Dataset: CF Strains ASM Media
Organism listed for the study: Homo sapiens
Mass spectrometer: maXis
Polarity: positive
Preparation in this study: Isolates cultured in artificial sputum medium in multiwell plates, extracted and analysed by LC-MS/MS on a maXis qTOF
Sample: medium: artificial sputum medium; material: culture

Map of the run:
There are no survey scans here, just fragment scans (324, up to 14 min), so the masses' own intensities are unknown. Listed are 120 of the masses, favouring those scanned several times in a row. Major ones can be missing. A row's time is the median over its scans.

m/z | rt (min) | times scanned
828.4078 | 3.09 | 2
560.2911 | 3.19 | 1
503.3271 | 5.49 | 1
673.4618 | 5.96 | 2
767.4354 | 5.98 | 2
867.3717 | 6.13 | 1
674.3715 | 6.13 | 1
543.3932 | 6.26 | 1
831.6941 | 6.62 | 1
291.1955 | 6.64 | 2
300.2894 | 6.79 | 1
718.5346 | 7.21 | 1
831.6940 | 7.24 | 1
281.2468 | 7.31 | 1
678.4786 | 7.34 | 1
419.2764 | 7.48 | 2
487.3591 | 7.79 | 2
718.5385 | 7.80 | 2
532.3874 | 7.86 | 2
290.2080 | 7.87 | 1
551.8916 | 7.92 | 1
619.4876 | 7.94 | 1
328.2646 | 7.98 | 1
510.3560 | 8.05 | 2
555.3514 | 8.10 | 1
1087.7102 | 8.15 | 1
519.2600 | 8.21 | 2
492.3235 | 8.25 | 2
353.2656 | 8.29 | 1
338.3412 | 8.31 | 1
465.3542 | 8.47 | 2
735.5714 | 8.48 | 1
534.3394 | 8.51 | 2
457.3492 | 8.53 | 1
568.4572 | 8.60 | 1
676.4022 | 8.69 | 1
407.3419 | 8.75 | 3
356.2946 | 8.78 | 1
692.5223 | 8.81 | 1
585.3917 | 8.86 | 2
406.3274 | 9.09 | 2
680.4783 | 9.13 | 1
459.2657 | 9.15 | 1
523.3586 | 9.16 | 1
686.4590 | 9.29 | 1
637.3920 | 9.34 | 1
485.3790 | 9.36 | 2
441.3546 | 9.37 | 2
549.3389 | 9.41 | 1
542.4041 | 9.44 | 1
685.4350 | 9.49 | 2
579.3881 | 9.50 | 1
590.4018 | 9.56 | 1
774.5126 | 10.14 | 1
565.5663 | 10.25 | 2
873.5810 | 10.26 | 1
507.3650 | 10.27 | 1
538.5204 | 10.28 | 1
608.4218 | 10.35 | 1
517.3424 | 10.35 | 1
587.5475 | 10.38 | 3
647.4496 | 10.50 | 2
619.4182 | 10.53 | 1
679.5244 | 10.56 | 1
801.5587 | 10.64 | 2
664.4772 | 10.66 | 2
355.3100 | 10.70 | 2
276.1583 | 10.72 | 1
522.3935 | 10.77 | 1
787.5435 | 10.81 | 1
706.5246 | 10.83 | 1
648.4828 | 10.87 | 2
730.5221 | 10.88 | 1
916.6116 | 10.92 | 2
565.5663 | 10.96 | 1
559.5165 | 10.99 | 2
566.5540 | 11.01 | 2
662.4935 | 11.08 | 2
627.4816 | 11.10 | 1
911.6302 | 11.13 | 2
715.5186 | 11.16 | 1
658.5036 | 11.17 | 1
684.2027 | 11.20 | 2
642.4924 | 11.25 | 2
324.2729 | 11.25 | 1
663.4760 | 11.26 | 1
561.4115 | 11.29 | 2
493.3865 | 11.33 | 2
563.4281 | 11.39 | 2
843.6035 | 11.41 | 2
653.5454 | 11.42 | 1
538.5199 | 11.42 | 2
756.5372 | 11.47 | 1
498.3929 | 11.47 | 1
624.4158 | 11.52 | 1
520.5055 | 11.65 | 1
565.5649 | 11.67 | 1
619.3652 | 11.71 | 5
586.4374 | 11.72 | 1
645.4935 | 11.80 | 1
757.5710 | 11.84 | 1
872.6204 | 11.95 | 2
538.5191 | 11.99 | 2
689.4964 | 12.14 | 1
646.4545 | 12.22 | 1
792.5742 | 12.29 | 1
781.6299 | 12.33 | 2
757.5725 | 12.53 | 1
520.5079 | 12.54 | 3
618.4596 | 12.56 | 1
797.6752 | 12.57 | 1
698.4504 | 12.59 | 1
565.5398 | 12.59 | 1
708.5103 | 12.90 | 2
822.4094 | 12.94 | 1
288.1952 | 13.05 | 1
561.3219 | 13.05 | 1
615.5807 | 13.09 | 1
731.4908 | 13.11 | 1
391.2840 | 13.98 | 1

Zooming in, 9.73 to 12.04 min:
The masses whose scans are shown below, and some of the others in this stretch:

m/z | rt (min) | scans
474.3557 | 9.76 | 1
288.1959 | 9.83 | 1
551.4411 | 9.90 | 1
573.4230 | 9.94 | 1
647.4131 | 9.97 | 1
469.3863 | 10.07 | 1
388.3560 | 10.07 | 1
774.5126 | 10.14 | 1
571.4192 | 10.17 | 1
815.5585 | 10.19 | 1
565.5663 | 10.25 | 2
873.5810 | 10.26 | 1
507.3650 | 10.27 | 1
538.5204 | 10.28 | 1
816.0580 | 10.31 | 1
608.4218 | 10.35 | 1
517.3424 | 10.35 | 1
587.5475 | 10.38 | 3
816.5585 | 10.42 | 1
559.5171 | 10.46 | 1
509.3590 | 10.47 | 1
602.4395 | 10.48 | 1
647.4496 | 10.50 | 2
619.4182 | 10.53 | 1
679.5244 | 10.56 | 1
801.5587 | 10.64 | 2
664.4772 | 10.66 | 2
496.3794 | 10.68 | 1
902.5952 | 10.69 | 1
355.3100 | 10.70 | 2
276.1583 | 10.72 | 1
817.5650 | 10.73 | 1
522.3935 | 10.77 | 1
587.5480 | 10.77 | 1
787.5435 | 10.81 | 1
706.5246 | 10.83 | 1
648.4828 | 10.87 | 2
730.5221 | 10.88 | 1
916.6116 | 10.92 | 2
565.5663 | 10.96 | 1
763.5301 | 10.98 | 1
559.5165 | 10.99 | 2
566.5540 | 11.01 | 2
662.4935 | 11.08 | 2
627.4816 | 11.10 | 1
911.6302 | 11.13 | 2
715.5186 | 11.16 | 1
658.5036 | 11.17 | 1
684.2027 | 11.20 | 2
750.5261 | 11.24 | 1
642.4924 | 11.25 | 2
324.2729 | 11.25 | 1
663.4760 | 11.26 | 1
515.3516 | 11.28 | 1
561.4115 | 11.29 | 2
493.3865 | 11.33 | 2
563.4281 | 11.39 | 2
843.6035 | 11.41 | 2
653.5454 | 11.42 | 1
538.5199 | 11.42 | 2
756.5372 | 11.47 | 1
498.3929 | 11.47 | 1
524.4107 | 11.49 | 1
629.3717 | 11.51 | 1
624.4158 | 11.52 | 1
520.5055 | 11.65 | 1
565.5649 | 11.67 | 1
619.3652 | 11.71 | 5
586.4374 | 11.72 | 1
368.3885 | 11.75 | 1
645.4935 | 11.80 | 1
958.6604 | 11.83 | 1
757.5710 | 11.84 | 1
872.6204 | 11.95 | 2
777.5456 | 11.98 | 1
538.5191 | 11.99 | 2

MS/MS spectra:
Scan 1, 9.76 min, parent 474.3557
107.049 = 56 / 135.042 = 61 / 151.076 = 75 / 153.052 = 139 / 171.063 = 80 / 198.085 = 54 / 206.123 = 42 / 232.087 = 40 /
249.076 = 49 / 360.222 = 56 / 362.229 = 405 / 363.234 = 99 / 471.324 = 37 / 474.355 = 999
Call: Ion formula probably C29H48NO4+. A better scan would help confirm this.

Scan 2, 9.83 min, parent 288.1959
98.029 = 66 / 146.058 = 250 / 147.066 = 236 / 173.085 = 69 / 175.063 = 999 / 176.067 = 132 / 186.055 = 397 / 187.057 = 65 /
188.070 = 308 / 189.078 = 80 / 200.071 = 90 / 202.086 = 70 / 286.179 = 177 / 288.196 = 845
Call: Ion formula C18H26NO2+; adduct and structure open.
Fragment ions: 188.070 C11H10NO2+; 202.086 C12H12NO2+ loss of C6H14; 288.196 C18H26NO2+ (precursor)

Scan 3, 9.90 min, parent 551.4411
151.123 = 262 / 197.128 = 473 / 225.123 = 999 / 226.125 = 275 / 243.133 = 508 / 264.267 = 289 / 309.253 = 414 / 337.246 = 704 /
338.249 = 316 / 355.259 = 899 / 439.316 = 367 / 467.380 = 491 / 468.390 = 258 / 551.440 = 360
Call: Fragments with one fitting formula: 151.123 C9H15N2+. No confident formula. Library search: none.

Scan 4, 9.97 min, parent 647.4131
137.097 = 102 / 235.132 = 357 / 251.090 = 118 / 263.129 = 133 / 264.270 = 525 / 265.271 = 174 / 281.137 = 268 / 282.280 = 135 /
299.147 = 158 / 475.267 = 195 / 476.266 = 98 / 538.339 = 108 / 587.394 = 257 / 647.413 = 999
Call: Losses from the precursor: C2H4O2 to 587.394. No confident formula. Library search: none.

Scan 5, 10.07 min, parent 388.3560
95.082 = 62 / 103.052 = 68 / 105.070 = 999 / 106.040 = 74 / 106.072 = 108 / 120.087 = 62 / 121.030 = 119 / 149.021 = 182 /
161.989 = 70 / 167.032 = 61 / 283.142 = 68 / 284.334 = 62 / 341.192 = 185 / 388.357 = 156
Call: Ion formula probably C26H46NO+.
Fragment ions: 105.070 C8H9+; 284.334 C19H42N+; 388.357 C26H46NO+ (precursor)

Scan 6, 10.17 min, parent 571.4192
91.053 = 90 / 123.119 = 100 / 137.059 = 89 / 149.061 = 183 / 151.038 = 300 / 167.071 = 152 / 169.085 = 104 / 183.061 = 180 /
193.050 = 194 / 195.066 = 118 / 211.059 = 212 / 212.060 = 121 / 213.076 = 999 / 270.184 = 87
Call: C32H59O8+; most likely C32H58O8 as [M+H]+. No structure assigned. This ion alone may not settle the call.
Fragment ions: 91.053 C7H7+; 137.059 C8H9O2+; 149.061 C9H9O2+; 151.038 C8H7O3+; 167.071 C9H11O3+; 169.085 C9H13O3+; 193.050 C10H9O4+; 195.066 C10H11O4+; 211.059 C10H11O5+; 213.076 C10H13O5+

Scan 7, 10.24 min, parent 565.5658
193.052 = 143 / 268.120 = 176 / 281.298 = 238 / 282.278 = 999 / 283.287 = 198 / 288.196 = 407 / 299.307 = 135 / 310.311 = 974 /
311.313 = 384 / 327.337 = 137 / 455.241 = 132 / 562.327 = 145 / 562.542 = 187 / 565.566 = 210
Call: Tentatively N-[2-(hexadecanoylamino)ethyl]octadecanamide, CCCCCCCCCCCCCCCCCC(=O)NCCNC(=O)CCCCCCCCCCCCCCC or a related isomer (C36H72N2O2, [M+H]+). A better scan would help confirm this.
Fragment ions: 282.278 C18H36NO+; 299.307 C18H39N2O+; 310.311 C20H40NO+; 327.337 C20H43N2O+; 565.566 C36H73N2O2+ (precursor)

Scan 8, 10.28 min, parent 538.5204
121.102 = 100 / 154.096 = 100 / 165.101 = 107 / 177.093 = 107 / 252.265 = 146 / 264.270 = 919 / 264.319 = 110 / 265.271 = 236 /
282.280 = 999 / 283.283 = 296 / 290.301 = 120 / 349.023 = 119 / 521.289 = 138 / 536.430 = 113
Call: Lipid: Cer 18:1;O2/16:0 (C34H67NO3, [M+H]+).
Fragment ions: 121.102 C9H13+; 264.270 C18H34N+; 282.280 C18H36NO+

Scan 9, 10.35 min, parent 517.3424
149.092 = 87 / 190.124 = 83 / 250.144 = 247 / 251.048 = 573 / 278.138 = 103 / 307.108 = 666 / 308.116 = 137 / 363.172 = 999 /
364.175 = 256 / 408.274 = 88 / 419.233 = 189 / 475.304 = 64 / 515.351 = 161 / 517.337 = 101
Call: C31H50O4P+; most likely C31H49O4P as [M+H]+. No structure assigned.
Fragment ions: 307.108 C16H20O4P+; 363.172 C20H28O4P+; 419.233 C24H36O4P+ loss of C7H14
Possible structures for C31H49O4P [M+H]+ (probability): CC(C)OP(=O)(Oc1ccc(C(C)(C)C)cc1C(C)(C)C)Oc1ccc(C(C)(C)C)cc1C(C)(C)C (in silico) (0.14); CCCOP(=O)(Oc1ccc(C(C)(C)C)cc1C(C)(C)C)Oc1ccc(C(C)(C)C)cc1C(C)(C)C (in silico) (0.06); other (0.80)

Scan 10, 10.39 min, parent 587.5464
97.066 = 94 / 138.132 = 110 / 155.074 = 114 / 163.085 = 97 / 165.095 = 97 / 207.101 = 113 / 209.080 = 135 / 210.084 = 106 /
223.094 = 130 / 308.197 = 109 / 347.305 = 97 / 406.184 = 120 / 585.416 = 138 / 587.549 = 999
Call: Ion formula probably C36H72N2NaO2+. This ion alone may not settle the call.

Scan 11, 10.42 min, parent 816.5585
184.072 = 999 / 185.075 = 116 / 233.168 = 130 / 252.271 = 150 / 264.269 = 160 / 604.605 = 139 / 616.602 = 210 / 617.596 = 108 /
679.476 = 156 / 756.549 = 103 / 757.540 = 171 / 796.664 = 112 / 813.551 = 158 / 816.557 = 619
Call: The ion is best explained as C47H79NO8P+.
Fragment ions: 184.072 C5H15NO4P+; 252.271 C17H34N+; 264.269 C18H34N+; 679.476 C46H63O4+; 816.557 C47H79NO8P+ (precursor)

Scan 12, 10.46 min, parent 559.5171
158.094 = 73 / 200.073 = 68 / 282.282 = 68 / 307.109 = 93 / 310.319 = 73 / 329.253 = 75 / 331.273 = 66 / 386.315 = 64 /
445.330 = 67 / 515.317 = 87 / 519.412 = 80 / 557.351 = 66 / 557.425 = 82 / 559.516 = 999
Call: Ion formula C34H68N2NaO2+; adduct and structure open. This ion alone may not settle the call.

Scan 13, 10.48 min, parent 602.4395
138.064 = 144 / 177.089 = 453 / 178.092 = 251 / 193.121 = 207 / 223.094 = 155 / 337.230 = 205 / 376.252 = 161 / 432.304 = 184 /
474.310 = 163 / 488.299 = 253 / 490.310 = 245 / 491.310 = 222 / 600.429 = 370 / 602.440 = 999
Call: Ion formula probably C34H61NNaO6+. A better scan would help confirm this.

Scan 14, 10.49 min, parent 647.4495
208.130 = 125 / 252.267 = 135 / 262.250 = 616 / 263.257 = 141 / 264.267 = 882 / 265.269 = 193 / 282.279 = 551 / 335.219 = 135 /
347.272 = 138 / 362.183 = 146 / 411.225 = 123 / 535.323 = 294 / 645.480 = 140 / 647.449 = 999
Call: Ion formula probably C36H64NaO8+. This spectrum alone may not be enough to confirm it. Some main peaks are unassigned, so the spectrum may be mixed.

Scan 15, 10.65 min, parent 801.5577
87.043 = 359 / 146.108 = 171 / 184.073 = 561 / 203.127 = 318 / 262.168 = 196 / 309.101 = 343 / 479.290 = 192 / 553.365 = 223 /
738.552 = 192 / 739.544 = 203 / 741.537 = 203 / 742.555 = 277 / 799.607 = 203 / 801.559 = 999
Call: Losses from the precursor: C2H4O2 to 741.537. Fragments with one fitting formula: 87.043 C4H7O2+. No confident formula. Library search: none.

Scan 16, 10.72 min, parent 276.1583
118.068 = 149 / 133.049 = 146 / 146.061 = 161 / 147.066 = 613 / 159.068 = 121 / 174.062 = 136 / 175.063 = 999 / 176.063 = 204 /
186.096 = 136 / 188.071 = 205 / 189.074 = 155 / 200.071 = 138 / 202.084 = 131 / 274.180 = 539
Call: Ion formula probably C16H22NO3+. Some main peaks are unassigned, so the spectrum may be mixed.

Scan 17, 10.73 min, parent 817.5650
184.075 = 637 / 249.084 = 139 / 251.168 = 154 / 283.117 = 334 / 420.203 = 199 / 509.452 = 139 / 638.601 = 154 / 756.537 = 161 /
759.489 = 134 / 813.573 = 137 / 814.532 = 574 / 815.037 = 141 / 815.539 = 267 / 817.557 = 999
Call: No confident formula. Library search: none.

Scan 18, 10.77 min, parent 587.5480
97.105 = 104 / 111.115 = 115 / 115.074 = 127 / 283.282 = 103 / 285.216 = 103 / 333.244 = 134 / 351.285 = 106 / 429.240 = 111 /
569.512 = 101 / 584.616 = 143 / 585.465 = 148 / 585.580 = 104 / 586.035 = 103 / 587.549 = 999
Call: Ion formula probably C36H72N2NaO2+. This ion alone may not settle the call.

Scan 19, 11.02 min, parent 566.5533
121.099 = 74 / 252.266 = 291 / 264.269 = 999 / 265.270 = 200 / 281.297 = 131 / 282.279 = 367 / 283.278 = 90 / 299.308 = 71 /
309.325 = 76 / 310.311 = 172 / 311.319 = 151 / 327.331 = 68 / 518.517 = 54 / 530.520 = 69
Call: ceramide; Cer 18:1;O2/18:0; C36H71NO3; [M+H]+.
Fragment ions: 264.269 C18H34N+; 282.279 C18H36NO+; 310.311 C20H40NO+

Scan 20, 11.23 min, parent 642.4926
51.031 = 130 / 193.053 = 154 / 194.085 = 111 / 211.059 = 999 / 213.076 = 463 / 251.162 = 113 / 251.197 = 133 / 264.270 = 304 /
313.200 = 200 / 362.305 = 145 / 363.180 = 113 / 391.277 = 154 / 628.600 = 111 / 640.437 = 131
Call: HexCer 18:1;O2/12:1, C36H67NO8, [M+H]+; hexosylceramide by its class-specific fragments. Double-bond positions are not determined.
Fragment ions: 211.059 C10H11O5+; 213.076 C10H13O5+; 251.162 C15H23O3+; 264.270 C18H34N+; 313.200 C17H29O5+; 362.305 C23H40NO2+

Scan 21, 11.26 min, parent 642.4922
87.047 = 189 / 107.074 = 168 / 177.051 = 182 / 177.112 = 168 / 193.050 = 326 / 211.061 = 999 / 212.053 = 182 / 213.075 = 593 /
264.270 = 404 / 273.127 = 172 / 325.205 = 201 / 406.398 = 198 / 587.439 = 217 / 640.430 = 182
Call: The fragments point to hexosylceramide: HexCer 18:1;O2/12:1, C36H67NO8, [M+H]+.
Fragment ions: 193.050 C10H9O4+; 211.061 C10H11O5+; 213.075 C10H13O5+; 264.270 C18H34N+; 273.127 C20H17O+

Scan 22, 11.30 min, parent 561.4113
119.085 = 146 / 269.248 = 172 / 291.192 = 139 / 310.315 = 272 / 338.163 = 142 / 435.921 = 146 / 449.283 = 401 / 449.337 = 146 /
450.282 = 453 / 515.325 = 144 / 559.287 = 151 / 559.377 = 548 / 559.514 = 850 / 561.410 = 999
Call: No confident formula. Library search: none.

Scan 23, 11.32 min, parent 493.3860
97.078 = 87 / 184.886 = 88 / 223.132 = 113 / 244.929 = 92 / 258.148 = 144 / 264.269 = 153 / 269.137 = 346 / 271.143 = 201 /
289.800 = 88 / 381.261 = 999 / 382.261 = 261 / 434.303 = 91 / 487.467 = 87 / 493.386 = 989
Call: C28H54NaO5+; most likely C28H54O5 as [M+Na]+. No structure assigned. A better scan would help confirm this.
Fragment ions: 381.261 C20H38NaO5+; 493.386 C28H54NaO5+ (precursor)
Possible structures for C28H54O5 [M+Na]+ (probability): 2-ethylhexyl 6-[6-(2-ethylhexoxy)-6-oxohexoxy]hexanoate, CCCCC(CC)COC(=O)CCCCCOCCCCCC(=O)OCC(CC)CCCC (0.17); other (0.83)

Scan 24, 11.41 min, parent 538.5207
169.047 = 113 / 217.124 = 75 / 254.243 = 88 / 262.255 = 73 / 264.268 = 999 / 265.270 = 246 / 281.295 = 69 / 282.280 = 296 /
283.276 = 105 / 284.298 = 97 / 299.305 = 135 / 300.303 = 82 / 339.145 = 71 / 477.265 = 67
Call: [M+H]+ of Cer 18:1;O2/16:0, C34H67NO3 (rule-based lipid annotation).
Fragment ions: 262.255 C18H32N+; 264.268 C18H34N+; 282.280 C18H36NO+

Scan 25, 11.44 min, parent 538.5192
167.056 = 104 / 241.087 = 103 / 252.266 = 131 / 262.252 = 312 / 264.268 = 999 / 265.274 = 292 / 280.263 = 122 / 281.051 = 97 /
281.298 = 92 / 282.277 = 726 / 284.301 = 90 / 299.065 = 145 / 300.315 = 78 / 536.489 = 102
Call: Level 3: Cer 34:1;O2 | C34H67NO3 | [M+H]+.
Fragment ions: 262.252 C18H32N+; 264.268 C18H34N+; 280.263 C18H34NO+; 282.277 C18H36NO+

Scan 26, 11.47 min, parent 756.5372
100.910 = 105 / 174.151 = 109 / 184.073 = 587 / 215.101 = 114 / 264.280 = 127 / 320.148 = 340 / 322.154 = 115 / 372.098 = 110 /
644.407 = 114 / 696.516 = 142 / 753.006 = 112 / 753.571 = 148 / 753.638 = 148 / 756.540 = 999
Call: Losses from the precursor: C2H4O2 to 696.516. No confident formula. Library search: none.

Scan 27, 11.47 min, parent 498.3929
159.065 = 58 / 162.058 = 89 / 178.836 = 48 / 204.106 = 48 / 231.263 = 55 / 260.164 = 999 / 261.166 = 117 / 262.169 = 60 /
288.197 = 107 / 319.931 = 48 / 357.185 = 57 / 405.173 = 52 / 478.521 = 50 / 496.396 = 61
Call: Ion formula probably C32H52NO3+.
Fragment ions: 260.164 C16H22NO2+; 288.197 C18H26NO2+

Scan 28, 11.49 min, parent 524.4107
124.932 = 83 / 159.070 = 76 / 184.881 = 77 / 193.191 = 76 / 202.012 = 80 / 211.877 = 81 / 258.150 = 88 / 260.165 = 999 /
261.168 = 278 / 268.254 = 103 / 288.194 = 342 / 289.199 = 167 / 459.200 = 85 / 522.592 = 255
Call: Ion formula probably C34H54NO3+.
Fragment ions: 258.150 C16H20NO2+; 260.165 C16H22NO2+; 288.194 C18H26NO2+

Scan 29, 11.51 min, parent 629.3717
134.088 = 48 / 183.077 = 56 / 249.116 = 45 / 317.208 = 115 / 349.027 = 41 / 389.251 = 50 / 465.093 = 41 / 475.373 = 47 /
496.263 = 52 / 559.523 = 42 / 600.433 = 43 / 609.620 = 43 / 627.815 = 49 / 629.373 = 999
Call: Ion formula probably C37H49N4O5+.

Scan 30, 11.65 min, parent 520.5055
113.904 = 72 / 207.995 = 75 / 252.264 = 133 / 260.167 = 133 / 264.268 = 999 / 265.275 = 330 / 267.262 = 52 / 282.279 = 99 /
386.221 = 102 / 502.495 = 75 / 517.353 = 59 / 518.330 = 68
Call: Ion formula C34H66NO2+; adduct and structure open.
Fragment ions: 264.268 C18H34N+; 282.279 C18H36NO+; 502.495 C34H64NO+ loss of H2O

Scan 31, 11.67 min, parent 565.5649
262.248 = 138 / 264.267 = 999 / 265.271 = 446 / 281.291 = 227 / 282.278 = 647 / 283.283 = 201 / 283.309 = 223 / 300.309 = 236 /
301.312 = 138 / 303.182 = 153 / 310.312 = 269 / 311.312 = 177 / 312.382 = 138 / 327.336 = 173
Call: Ion formula probably C36H73N2O2+. A better scan would help confirm this.

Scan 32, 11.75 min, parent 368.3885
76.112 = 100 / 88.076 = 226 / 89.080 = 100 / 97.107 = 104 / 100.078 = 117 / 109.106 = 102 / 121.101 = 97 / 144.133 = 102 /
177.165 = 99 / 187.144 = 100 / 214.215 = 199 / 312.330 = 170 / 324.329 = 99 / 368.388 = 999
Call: Ion formula probably C24H50NO+.

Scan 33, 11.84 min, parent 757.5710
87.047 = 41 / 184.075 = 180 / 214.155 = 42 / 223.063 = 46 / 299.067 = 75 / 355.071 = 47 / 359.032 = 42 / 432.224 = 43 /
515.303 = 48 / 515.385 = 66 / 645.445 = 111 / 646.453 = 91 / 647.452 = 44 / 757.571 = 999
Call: Ion formula probably C45H78N2O5P+. A better scan would help confirm this.

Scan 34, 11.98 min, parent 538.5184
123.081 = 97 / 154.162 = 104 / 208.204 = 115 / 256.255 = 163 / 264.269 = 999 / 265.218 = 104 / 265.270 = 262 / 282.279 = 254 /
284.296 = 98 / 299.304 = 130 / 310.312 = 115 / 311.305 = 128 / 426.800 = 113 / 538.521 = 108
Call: Lipid: Cer 18:1;O2/16:0 (C34H67NO3, [M+H]+).
Fragment ions: 123.081 C8H11O+; 264.269 C18H34N+; 265.218 C17H29O2+; 282.279 C18H36NO+; 284.296 C18H38NO+; 310.312 C20H40NO+; 538.521 C34H68NO3+ (precursor)

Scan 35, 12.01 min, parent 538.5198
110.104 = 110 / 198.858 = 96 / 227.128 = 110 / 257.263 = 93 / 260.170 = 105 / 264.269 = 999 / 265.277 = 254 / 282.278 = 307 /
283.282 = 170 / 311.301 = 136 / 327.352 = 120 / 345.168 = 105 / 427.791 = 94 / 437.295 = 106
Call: Cer 18:1;O2/16:0, C34H67NO3, [M+H]+; ceramide by its class-specific fragments.
Fragment ions: 264.269 C18H34N+; 282.278 C18H36NO+

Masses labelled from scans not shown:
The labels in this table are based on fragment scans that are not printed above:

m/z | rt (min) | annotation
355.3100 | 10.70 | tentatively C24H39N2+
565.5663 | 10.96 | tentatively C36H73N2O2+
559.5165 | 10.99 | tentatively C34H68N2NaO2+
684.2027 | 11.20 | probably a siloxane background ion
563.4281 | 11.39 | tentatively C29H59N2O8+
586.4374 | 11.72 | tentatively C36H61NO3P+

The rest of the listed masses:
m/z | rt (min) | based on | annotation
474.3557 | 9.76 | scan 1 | tentatively C29H48NO4+
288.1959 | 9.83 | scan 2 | C18H26NO2+
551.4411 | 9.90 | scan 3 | unknown
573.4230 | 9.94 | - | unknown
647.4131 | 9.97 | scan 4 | unknown
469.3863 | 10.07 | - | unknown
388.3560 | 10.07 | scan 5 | tentatively C26H46NO+
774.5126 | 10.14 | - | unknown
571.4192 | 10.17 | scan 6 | probably C32H58O8 [M+H]+
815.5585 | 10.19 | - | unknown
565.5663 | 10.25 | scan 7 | tentatively N-[2-(hexadecanoylamino)ethyl]octadecanamide or an isomer, C36H72N2O2 [M+H]+, usually a lab contaminant
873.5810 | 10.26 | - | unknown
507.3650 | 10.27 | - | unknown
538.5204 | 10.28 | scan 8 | Cer 18:1;O2/16:0, C34H67NO3 [M+H]+
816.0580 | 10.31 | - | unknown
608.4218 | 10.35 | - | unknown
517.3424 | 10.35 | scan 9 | probably C31H49O4P [M+H]+
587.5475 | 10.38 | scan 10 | tentatively C36H72N2NaO2+
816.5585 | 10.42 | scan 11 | C47H79NO8P+
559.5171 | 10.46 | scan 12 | probably C34H68N2NaO2+
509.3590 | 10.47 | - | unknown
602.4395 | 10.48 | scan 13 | tentatively C34H61NNaO6+
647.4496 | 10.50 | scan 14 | tentatively C36H64NaO8+ (the spectrum may be mixed)
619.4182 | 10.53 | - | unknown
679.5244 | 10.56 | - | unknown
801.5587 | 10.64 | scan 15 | unknown
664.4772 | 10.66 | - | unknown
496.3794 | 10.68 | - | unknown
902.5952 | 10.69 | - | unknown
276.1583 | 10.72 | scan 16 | tentatively C16H22NO3+ (the spectrum may be mixed)
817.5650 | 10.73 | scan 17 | unknown
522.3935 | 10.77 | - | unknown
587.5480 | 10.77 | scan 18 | tentatively C36H72N2NaO2+
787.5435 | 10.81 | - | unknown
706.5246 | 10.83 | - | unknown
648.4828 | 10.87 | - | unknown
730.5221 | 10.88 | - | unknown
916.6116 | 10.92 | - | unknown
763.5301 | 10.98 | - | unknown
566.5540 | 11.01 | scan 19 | Cer 18:1;O2/18:0, C36H71NO3 [M+H]+
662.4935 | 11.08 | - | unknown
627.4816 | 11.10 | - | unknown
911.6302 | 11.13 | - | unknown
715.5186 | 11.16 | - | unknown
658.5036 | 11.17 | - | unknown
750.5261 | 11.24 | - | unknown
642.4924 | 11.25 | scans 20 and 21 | HexCer 18:1;O2/12:1, C36H67NO8 [M+H]+
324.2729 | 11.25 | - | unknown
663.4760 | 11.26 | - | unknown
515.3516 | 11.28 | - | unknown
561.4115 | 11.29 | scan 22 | unknown
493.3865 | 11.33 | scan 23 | probably C28H54O5 [M+Na]+
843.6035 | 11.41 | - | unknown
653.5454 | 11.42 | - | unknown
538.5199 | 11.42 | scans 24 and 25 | Cer 18:1;O2/16:0, C34H67NO3 [M+H]+
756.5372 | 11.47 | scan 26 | unknown
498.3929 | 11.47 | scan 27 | tentatively C32H52NO3+
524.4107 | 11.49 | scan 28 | tentatively C34H54NO3+
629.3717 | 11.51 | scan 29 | tentatively C37H49N4O5+
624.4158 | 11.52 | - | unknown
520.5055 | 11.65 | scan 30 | C34H66NO2+
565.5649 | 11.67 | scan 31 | tentatively C36H73N2O2+
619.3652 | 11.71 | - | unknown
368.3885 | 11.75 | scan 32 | tentatively C24H50NO+
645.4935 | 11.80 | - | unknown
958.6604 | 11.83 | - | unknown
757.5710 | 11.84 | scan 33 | tentatively C45H78N2O5P+
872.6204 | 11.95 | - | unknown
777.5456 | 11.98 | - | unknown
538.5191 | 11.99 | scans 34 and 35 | Cer 18:1;O2/16:0, C34H67NO3 [M+H]+